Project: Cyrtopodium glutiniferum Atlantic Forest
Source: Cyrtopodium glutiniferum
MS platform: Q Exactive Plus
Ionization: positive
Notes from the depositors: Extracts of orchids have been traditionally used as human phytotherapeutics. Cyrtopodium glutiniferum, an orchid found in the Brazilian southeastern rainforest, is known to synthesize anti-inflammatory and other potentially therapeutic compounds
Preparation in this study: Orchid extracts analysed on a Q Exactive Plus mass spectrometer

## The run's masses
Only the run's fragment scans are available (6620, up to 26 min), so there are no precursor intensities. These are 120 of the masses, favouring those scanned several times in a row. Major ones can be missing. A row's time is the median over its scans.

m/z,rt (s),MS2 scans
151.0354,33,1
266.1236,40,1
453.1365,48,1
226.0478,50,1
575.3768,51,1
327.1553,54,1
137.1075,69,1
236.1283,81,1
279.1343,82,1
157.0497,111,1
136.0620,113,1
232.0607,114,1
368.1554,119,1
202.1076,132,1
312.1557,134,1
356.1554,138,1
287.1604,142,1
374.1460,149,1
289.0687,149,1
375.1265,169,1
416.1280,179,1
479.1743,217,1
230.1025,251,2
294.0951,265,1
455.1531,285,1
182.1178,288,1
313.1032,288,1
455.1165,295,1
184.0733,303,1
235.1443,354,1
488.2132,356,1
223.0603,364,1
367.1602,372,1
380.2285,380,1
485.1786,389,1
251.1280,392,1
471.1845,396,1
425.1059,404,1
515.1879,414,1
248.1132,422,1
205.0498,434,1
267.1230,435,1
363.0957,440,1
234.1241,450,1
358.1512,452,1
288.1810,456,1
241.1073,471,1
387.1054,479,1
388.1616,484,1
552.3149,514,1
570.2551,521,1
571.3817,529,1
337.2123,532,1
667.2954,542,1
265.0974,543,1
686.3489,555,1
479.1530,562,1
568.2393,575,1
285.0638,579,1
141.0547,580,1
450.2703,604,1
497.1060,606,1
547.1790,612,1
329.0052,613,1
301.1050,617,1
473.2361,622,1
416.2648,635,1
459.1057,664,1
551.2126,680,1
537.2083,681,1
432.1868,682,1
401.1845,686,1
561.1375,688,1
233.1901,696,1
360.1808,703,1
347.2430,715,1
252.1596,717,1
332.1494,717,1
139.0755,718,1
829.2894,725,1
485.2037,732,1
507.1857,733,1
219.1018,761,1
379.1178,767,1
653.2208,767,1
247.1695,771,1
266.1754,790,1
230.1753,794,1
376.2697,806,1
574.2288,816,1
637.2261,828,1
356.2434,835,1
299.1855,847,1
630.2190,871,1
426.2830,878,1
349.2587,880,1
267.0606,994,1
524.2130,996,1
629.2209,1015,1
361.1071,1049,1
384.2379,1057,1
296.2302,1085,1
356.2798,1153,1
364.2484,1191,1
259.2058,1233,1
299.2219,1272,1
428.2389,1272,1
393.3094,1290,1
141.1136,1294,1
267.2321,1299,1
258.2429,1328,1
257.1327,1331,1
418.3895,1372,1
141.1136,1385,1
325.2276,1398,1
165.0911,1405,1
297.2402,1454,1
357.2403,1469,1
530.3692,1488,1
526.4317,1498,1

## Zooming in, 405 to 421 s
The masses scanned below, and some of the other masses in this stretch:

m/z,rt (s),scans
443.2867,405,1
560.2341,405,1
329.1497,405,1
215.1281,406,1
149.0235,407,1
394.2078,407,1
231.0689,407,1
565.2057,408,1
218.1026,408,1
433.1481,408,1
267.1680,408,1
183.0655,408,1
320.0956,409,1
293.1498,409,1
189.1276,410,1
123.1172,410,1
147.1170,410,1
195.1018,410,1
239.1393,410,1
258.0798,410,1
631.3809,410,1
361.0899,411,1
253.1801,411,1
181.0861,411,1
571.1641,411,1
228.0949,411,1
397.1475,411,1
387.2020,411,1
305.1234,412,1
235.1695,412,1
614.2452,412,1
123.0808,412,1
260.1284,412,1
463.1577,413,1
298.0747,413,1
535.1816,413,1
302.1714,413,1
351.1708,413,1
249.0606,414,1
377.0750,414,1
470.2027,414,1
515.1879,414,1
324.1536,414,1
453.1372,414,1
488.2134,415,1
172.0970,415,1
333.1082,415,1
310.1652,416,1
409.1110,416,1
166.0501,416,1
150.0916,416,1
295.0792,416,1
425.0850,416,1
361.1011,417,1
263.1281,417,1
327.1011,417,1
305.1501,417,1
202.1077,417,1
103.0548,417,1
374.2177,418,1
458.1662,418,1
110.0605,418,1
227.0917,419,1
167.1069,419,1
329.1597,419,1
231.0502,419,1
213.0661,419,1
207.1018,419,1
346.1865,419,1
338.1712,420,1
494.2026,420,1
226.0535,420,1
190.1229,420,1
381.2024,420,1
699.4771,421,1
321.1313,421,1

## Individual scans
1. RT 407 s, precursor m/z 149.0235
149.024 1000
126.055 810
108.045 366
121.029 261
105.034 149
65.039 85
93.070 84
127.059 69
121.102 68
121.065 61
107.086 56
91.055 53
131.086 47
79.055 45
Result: Ion formula C8H5O3+; adduct and structure open. May be an in-source fragment.

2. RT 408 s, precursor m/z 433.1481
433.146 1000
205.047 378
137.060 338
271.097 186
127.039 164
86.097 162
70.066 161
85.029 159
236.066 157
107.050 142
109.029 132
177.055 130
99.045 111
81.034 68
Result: Neutral losses: C6H10O5 to 271.097. Fragments with one fitting formula: 127.039 C6H7O3+, 109.029 C6H5O2+, 107.050 C7H7O+, 99.045 C5H7O2+, 86.097 C5H12N+, 85.029 C4H5O2+, 81.034 C5H5O+, 70.066 C4H8N+. Commonly read as 70.066 (proline immonium), though other structures fit. Formula: undetermined. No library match.

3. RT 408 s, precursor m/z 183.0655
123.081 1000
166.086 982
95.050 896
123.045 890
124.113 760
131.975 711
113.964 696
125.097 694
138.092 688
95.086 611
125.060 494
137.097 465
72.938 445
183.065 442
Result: Neutral losses: C2H4O2 to 123.045. Fragments with one fitting formula: 125.060 C7H9O2+, 123.081 C8H11O+, 123.045 C7H7O2+, 95.086 C7H11+, 95.050 C6H7O+. Formula: undetermined. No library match.

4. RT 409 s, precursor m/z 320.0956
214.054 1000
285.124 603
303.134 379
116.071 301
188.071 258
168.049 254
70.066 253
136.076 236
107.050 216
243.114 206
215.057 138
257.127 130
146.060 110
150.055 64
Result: Fragments with one fitting formula: 136.076 C8H10NO+, 116.071 C5H10NO2+, 107.050 C7H7O+. Commonly read as 136.076 (tyrosine immonium), though other structures fit. Formula: undetermined. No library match.

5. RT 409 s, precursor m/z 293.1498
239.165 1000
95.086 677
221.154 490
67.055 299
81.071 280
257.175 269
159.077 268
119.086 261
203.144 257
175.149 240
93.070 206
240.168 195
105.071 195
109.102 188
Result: C15H21N2O4+; most likely C15H20N2O4 as [M+H]+. No structure assigned. This scan alone may not settle the call. Confidence 0.77.
Peaks:
  221.154 = C14H21O2+ loss of CN2O2
  203.144 = C14H19O+ loss of CH2N2O3
  175.149 = C13H19+
  159.077 = C6H11N2O3+
  119.086 = C9H11+
  109.102 = C8H13+
  105.071 = C8H9+
  95.086 = C7H11+
  93.070 = C7H9+
  81.071 = C6H9+
  67.055 = C5H7+

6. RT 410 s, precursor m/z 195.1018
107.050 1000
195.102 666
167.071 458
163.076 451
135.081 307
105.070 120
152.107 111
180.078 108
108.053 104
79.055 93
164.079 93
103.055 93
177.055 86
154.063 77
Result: C11H15O3+; most likely C11H14O3 as [M+H]+. No structure assigned. Confidence 0.74.
Peaks:
  195.102 = C11H15O3+ (precursor)
  180.078 = C10H12O3+•
  167.071 = C9H11O3+ loss of C2H4
  163.076 = C10H11O2+ loss of CH4O
  135.081 = C9H11O+ loss of C2H4O2
  107.050 = C7H7O+ loss of C4H8O2
  105.070 = C8H9+ loss of C3H6O3
  103.055 = C8H7+ loss of C3H8O3
  79.055 = C6H7+
Ranked candidates for C11H14O3 [M+H]+:
  18% 2,6-Dimethoxy-4-(1-propenyl)phenol, CC=Cc1cc(OC)c(O)c(OC)c1
  82% something else

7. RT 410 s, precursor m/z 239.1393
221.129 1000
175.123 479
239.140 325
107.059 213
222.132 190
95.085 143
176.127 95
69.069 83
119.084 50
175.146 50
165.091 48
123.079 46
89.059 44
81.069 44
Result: Ion formula probably C12H19N2O3+. Another ion of the same compound would help confirm this. Confidence 0.83.
Peaks:
  239.140 = C12H19N2O3+ (precursor)
  221.129 = C12H17N2O2+ loss of H2O
  175.123 = C11H15N2+ loss of CH2O2 + H2O
  165.091 = C10H13O2+ loss of C2H6N2O
  69.069 = C5H9+

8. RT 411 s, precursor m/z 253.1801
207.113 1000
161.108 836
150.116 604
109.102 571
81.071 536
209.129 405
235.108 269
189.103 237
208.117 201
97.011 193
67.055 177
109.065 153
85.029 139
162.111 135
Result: C15H25O3+; most likely C15H24O3 as [M+H]+. No structure assigned. Some main peaks are unassigned, so the spectrum may be mixed.

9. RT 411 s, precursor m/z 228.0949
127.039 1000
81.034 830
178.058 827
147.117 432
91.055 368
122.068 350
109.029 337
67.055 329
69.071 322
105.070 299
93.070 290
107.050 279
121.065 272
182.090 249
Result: Ion formula probably C11H15O5+. What was isolated is the M+1 isotope of that ion. Confidence 0.68.

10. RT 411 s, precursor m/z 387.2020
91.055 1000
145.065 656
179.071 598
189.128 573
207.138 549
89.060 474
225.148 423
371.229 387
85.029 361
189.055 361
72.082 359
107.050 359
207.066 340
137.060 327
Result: Neutral losses: C6H12O6 to 207.138. Fragments with one fitting formula: 137.060 C8H9O2+, 107.050 C7H7O+, 91.055 C7H7+, 89.060 C4H9O2+, 85.029 C4H5O2+, 72.082 C4H10N+. Commonly read as 91.055 (benzyl or tropylium), 89.060 (polyethylene glycol unit), though other structures fit. Formula: undetermined. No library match.

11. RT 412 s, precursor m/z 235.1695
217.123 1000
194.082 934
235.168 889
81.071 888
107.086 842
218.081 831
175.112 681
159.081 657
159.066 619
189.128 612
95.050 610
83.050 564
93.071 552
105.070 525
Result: Neutral losses: C2H6O to 189.128. Fragments with one fitting formula: 107.086 C8H11+, 105.070 C8H9+, 95.050 C6H7O+, 93.071 C7H9+, 83.050 C5H7O+, 81.071 C6H9+. Formula: undetermined. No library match.

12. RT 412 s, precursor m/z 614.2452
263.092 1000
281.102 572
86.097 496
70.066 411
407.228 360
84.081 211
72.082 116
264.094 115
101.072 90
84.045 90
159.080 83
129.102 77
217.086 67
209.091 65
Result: Ion formula probably C28H40NO14+. Confidence 0.84.
Peaks:
  263.092 = C14H15O5+
  217.086 = C13H13O3+
  159.080 = C11H11O+

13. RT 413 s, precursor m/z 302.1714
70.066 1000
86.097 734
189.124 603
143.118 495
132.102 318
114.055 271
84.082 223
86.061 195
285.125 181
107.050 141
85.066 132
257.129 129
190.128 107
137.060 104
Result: C13H24N3O5+; most likely C13H23N3O5 as [M+H]+. No structure assigned. Confidence 0.78.
Peaks:
  189.124 = C8H17N2O3+
  143.118 = C7H15N2O+
  137.060 = C8H9O2+
  132.102 = C6H14NO2+
  114.055 = C5H8NO2+
  107.050 = C7H7O+
  86.097 = C5H12N+
  86.061 = C4H8NO+
  85.066 = C5H9O+
  84.082 = C5H10N+
  70.066 = C4H8N+

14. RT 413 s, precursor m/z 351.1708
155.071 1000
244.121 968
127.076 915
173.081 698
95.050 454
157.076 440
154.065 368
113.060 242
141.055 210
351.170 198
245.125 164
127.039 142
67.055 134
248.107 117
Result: Tentative formulas, best first: C21H23N2O3+, score 0.73. If right, neutral C21H22N2O3, [M+H]+. Under C21H23N2O3+: assigned ions: 248.107 C17H14NO+, 157.076 C10H9N2+, 155.071 C8H11O3+, 154.065 C11H8N+, 141.055 C7H9O3+, 127.076 C7H11O2+, 127.039 C6H7O3+, 113.060 C6H9O2+, 95.050 C6H7O+, 67.055 C5H7+. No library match.

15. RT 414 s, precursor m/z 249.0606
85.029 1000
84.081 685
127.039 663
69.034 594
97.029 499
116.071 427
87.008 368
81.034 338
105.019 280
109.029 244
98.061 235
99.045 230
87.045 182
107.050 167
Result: Neutral losses: C6H10O5 to 87.008. Fragments with one fitting formula: 127.039 C6H7O3+, 109.029 C6H5O2+, 105.019 C3H5O4+, 99.045 C5H7O2+, 98.061 C5H8NO+, 97.029 C5H5O2+, 87.045 C4H7O2+, 87.008 C3H3O3+, 85.029 C4H5O2+, 81.034 C5H5O+. Formula: undetermined. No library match.

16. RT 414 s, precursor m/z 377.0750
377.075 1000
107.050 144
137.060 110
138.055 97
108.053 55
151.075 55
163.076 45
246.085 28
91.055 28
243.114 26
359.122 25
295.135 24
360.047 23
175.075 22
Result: Ion formula probably C15H18KN2O7+. Another ion of the same compound would help confirm this. Confidence 0.66.
Peaks:
  377.075 = C15H18KN2O7+ (precursor)
  246.085 = C9H14N2O6+•
  243.114 = C14H15N2O2+
  175.075 = C11H11O2+
  163.076 = C10H11O2+
  151.075 = C9H11O2+
  138.055 = C7H8NO2+
  137.060 = C8H9O2+
  107.050 = C7H7O+
  91.055 = C7H7+

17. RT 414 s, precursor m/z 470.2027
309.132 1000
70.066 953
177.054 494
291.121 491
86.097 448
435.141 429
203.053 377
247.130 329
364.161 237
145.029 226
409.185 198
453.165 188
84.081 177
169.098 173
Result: Ion formula probably C22H32NO10+. Another ion of the same compound would help confirm this.

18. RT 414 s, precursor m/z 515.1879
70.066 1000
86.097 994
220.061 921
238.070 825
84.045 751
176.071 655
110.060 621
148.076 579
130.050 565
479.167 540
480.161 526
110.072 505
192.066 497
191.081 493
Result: Neutral losses: 2 H2O to 479.167. Fragments with one fitting formula: 130.050 C5H8NO3+, 110.072 C5H8N3+, 110.060 C6H8NO+, 86.097 C5H12N+, 84.045 C4H6NO+, 70.066 C4H8N+. Commonly read as 110.072 (histidine immonium), 86.097 (leucine or isoleucine immonium), 84.045 (glutamate or glutamine fragment), though other structures fit. Formula: undetermined. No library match.

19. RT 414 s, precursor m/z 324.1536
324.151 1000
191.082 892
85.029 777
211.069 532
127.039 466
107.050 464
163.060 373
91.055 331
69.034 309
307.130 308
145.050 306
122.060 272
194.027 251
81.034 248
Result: Elutes with scan 13, and together they fit one molecule, C13H23N3O5, as [M+H]+ there and [M+Na]+ here. From this scan alone: Fragments with one fitting formula: 127.039 C6H7O3+, 122.060 C7H8NO+, 107.050 C7H7O+, 91.055 C7H7+, 85.029 C4H5O2+, 81.034 C5H5O+, 69.034 C4H5O+. Commonly read as 91.055 (benzyl or tropylium), though other structures fit. Tentative formulas, best first: C13H23N3NaO5+, score 0.33. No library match.

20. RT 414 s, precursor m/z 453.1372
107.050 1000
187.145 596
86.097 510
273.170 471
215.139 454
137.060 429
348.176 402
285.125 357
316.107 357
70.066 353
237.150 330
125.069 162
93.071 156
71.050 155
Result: Fragments with one fitting formula: 107.050 C7H7O+, 93.071 C7H9+, 86.097 C5H12N+, 70.066 C4H8N+. Commonly read as 86.097 (leucine or isoleucine immonium), 70.066 (proline immonium), though other structures fit. Formula: undetermined. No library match.

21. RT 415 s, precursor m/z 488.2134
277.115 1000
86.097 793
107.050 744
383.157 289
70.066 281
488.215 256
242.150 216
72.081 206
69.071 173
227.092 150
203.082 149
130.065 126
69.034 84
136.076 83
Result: Fragments with one fitting formula: 136.076 C8H10NO+, 130.065 C9H8N+, 107.050 C7H7O+, 86.097 C5H12N+, 72.081 C4H10N+, 69.071 C5H9+, 69.034 C4H5O+. Commonly read as 86.097 (leucine or isoleucine immonium), though other structures fit. Formula: undetermined. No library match.

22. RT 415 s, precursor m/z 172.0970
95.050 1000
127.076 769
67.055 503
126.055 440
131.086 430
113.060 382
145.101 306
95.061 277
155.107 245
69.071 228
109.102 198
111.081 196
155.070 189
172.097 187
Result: C8H14NO3+; most likely C8H13NO3 as [M+H]+. No structure assigned. Confidence 0.82.
Peaks:
  172.097 = C8H14NO3+ (precursor)
  155.070 = C8H11O3+ loss of NH3
  127.076 = C7H11O2+ loss of CH3NO
  126.055 = C6H8NO2+ loss of C2H6O
  113.060 = C6H9O2+ loss of C2H5NO
  111.081 = C7H11O+ loss of CH3NO2
  95.050 = C6H7O+ loss of C2H7NO2
  69.071 = C5H9+
  67.055 = C5H7+

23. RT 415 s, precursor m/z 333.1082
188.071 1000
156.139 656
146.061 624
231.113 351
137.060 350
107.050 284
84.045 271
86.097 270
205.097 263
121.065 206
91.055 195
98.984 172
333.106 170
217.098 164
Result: Fragments with one fitting formula: 137.060 C8H9O2+, 121.065 C8H9O+, 107.050 C7H7O+, 91.055 C7H7+, 86.097 C5H12N+, 84.045 C4H6NO+. Commonly read as 91.055 (benzyl or tropylium), 86.097 (leucine or isoleucine immonium), 84.045 (glutamate or glutamine fragment), though other structures fit. Formula: undetermined. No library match.

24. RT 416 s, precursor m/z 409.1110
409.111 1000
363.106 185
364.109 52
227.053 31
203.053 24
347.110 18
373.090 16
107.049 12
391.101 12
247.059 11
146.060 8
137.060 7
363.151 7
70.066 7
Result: C17H22NaO10+; most likely C17H22O10 as [M+Na]+. No structure assigned. Confidence 0.87.
Peaks:
  409.111 = C17H22NaO10+ (precursor)
  391.101 = C17H20NaO9+ loss of H2O
  363.106 = C16H20NaO8+ loss of CH2O2
  247.059 = C11H12NaO5+
  227.053 = C8H12NaO6+
  203.053 = C6H12NaO6+
  107.049 = C7H7O+

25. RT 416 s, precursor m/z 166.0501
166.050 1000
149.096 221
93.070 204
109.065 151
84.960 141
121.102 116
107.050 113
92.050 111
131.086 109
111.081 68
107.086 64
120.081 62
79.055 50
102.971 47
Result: Ion formula probably C8H8NO3+. This scan alone may not settle the call.

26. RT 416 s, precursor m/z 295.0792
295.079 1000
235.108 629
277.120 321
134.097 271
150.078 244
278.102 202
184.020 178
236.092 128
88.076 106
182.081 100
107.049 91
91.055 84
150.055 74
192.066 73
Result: Ion formula probably C12H16NaO7+. Another ion of the same compound would help confirm this. Some main peaks are unassigned, so the spectrum may be mixed.

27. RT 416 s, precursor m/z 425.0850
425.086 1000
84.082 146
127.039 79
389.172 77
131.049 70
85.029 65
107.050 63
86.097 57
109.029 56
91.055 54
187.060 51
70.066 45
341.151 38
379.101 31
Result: Fragments with one fitting formula: 131.049 C9H7O+, 127.039 C6H7O3+, 109.029 C6H5O2+, 107.050 C7H7O+, 91.055 C7H7+, 86.097 C5H12N+, 85.029 C4H5O2+, 84.082 C5H10N+. Commonly read as 91.055 (benzyl or tropylium), 86.097 (leucine or isoleucine immonium), 84.082 (lysine or pipecolate immonium), though other structures fit. Formula: undetermined. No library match.

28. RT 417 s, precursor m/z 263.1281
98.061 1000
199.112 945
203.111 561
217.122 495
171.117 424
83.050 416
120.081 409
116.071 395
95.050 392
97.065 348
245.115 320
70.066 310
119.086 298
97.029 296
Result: Neutral losses: CH2O2 + H2O to 199.112. Fragments with one fitting formula: 120.081 C8H10N+, 119.086 C9H11+, 116.071 C5H10NO2+, 98.061 C5H8NO+, 97.065 C6H9O+, 97.029 C5H5O2+, 95.050 C6H7O+, 83.050 C5H7O+. Commonly read as 120.081 (phenylalanine immonium), though other structures fit. Formula: undetermined. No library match.

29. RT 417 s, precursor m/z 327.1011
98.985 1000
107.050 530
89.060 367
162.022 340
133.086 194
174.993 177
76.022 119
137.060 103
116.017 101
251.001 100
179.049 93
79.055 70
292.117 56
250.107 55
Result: Fragments with one fitting formula: 133.086 C6H13O3+, 107.050 C7H7O+, 89.060 C4H9O2+, 79.055 C6H7+. Commonly read as 133.086 (polyethylene glycol unit), 89.060 (polyethylene glycol unit), though other structures fit. Formula: undetermined. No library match.

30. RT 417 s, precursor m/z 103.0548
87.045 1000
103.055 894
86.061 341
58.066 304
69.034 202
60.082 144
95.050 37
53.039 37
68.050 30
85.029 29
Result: Formula: undetermined. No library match.

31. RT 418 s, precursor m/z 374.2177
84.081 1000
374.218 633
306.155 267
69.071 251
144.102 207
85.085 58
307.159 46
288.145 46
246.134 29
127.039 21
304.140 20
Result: Ion formula probably C18H32NO7+. Confidence 0.66.
Peaks:
  374.218 = C18H32NO7+ (precursor)
  306.155 = C13H24NO7+ loss of C5H8
  288.145 = C13H22NO6+ loss of C5H10O
  144.102 = C7H14NO2+
  84.081 = C5H10N+
  69.071 = C5H9+

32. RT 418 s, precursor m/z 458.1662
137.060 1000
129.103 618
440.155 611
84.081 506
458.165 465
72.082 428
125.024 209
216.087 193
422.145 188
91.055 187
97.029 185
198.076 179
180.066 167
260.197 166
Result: C20H28NO11+; most likely C20H27NO11 as [M+H]+. No structure assigned. Confidence 0.84.
Peaks:
  458.165 = C20H28NO11+ (precursor)
  216.087 = C9H14NO5+
  198.076 = C9H12NO4+
  180.066 = C9H10NO3+
  137.060 = C8H9O2+
  125.024 = C6H5O3+
  97.029 = C5H5O2+
  91.055 = C7H7+
  84.081 = C5H10N+
  72.082 = C4H10N+

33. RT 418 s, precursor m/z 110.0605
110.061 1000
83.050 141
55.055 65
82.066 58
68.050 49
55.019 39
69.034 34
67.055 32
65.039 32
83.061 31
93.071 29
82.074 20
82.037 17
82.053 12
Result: Ion formula C6H8NO+; adduct and structure open. Confidence 0.92.
Peaks:
  110.061 = C6H8NO+ (precursor)
  83.050 = C5H7O+ loss of HCN
  82.066 = C5H8N+ loss of CO
  69.034 = C4H5O+ loss of C2H3N
  68.050 = C4H6N+ loss of C2H2O
  67.055 = C5H7+ loss of HNCO
  65.039 = C5H5+ loss of CH3NO
  55.055 = C4H7+ loss of C2HNO
  55.019 = C3H3O+ loss of C3H5N

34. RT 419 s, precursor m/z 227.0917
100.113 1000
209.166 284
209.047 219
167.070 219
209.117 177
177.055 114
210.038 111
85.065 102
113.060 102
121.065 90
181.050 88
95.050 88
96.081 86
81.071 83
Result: Ion formula C11H15O5+; adduct and structure open. This scan alone may not settle the call. Some main peaks are unassigned, so the spectrum may be mixed.

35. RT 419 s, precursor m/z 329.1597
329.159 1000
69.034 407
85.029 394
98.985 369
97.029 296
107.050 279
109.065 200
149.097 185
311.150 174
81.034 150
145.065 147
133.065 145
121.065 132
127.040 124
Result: Neutral losses: H2O to 311.150, C6H12O6 to 149.097. Fragments with one fitting formula: 149.097 C10H13O+, 127.040 C6H7O3+, 121.065 C8H9O+, 109.065 C7H9O+, 107.050 C7H7O+, 97.029 C5H5O2+, 85.029 C4H5O2+, 81.034 C5H5O+. Formula: undetermined. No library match.

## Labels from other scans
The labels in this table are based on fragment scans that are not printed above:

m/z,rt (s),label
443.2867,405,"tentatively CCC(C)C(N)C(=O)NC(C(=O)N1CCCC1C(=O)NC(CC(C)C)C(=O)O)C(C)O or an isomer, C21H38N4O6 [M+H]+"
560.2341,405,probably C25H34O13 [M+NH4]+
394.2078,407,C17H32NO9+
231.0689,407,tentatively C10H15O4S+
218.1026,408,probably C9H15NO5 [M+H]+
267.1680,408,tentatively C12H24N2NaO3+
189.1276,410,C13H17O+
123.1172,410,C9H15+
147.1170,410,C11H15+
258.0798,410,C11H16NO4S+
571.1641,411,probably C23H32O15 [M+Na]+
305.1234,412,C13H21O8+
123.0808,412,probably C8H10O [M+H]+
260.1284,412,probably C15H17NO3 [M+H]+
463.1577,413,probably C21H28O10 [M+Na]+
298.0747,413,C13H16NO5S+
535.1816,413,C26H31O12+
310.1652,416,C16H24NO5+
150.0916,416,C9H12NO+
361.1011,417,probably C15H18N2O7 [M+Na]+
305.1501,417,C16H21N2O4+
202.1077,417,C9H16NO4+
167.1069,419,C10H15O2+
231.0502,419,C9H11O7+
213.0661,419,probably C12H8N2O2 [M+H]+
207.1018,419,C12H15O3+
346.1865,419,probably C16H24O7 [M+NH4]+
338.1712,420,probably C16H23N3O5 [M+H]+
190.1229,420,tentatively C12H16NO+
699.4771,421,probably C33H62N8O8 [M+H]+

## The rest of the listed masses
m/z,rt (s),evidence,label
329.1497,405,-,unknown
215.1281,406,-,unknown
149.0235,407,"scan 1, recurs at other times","probably C8H5O3+ (perhaps background, or a peak's tail)"
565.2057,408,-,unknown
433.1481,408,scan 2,unknown
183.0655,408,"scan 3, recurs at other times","unknown (perhaps background, or a peak's tail)"
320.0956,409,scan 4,unknown
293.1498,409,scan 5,probably C15H20N2O4 [M+H]+
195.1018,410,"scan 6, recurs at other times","probably C11H14O3 [M+H]+ (perhaps background, or a peak's tail)"
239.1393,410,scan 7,tentatively C12H19N2O3+
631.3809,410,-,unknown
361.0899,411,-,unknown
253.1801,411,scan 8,probably C15H24O3 [M+H]+ (the spectrum may be mixed)
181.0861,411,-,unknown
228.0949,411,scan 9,perhaps an isotope peak of C11H15O5+
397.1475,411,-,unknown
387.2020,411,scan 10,unknown
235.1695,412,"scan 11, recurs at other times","unknown (perhaps background, or a peak's tail)"
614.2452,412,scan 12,tentatively C28H40NO14+
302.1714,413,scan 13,probably C13H23N3O5 [M+H]+
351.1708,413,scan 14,unknown
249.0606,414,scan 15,unknown
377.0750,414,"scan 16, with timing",probably [M+K]+ of the molecule that gives 361.1011 (C15H18N2O7)
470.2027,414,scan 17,tentatively C22H32NO10+
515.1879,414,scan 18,unknown
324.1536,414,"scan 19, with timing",probably [M+Na]+ of the molecule that gives 302.1714 (C13H23N3O5)
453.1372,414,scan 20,unknown
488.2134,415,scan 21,unknown
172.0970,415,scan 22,probably C8H13NO3 [M+H]+
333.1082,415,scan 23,unknown
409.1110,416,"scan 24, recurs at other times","probably C17H22O10 [M+Na]+ (perhaps background, or a peak's tail)"
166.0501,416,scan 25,tentatively C8H8NO3+
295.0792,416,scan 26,tentatively C12H16NaO7+ (the spectrum may be mixed)
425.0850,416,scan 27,unknown
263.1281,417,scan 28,unknown
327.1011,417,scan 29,unknown
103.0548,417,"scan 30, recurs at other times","unknown (perhaps background, or a peak's tail)"
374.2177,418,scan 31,tentatively C18H32NO7+
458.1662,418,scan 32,probably C20H27NO11 [M+H]+
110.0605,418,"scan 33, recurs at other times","C6H8NO+ (perhaps background, or a peak's tail)"
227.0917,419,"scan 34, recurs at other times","probably C11H15O5+ (the spectrum may be mixed) (perhaps background, or a peak's tail)"
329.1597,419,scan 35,unknown
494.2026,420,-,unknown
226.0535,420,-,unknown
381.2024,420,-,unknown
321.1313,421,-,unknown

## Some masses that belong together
- At 413 s, 2 masses probably come from one molecule, C13H23N3O5: 302.1714 [M+H]+ and 324.1536 [M+Na]+.
- At 417 s, 2 masses probably come from one molecule, C15H18N2O7: 361.1011 [M+Na]+ and 377.0750 [M+K]+.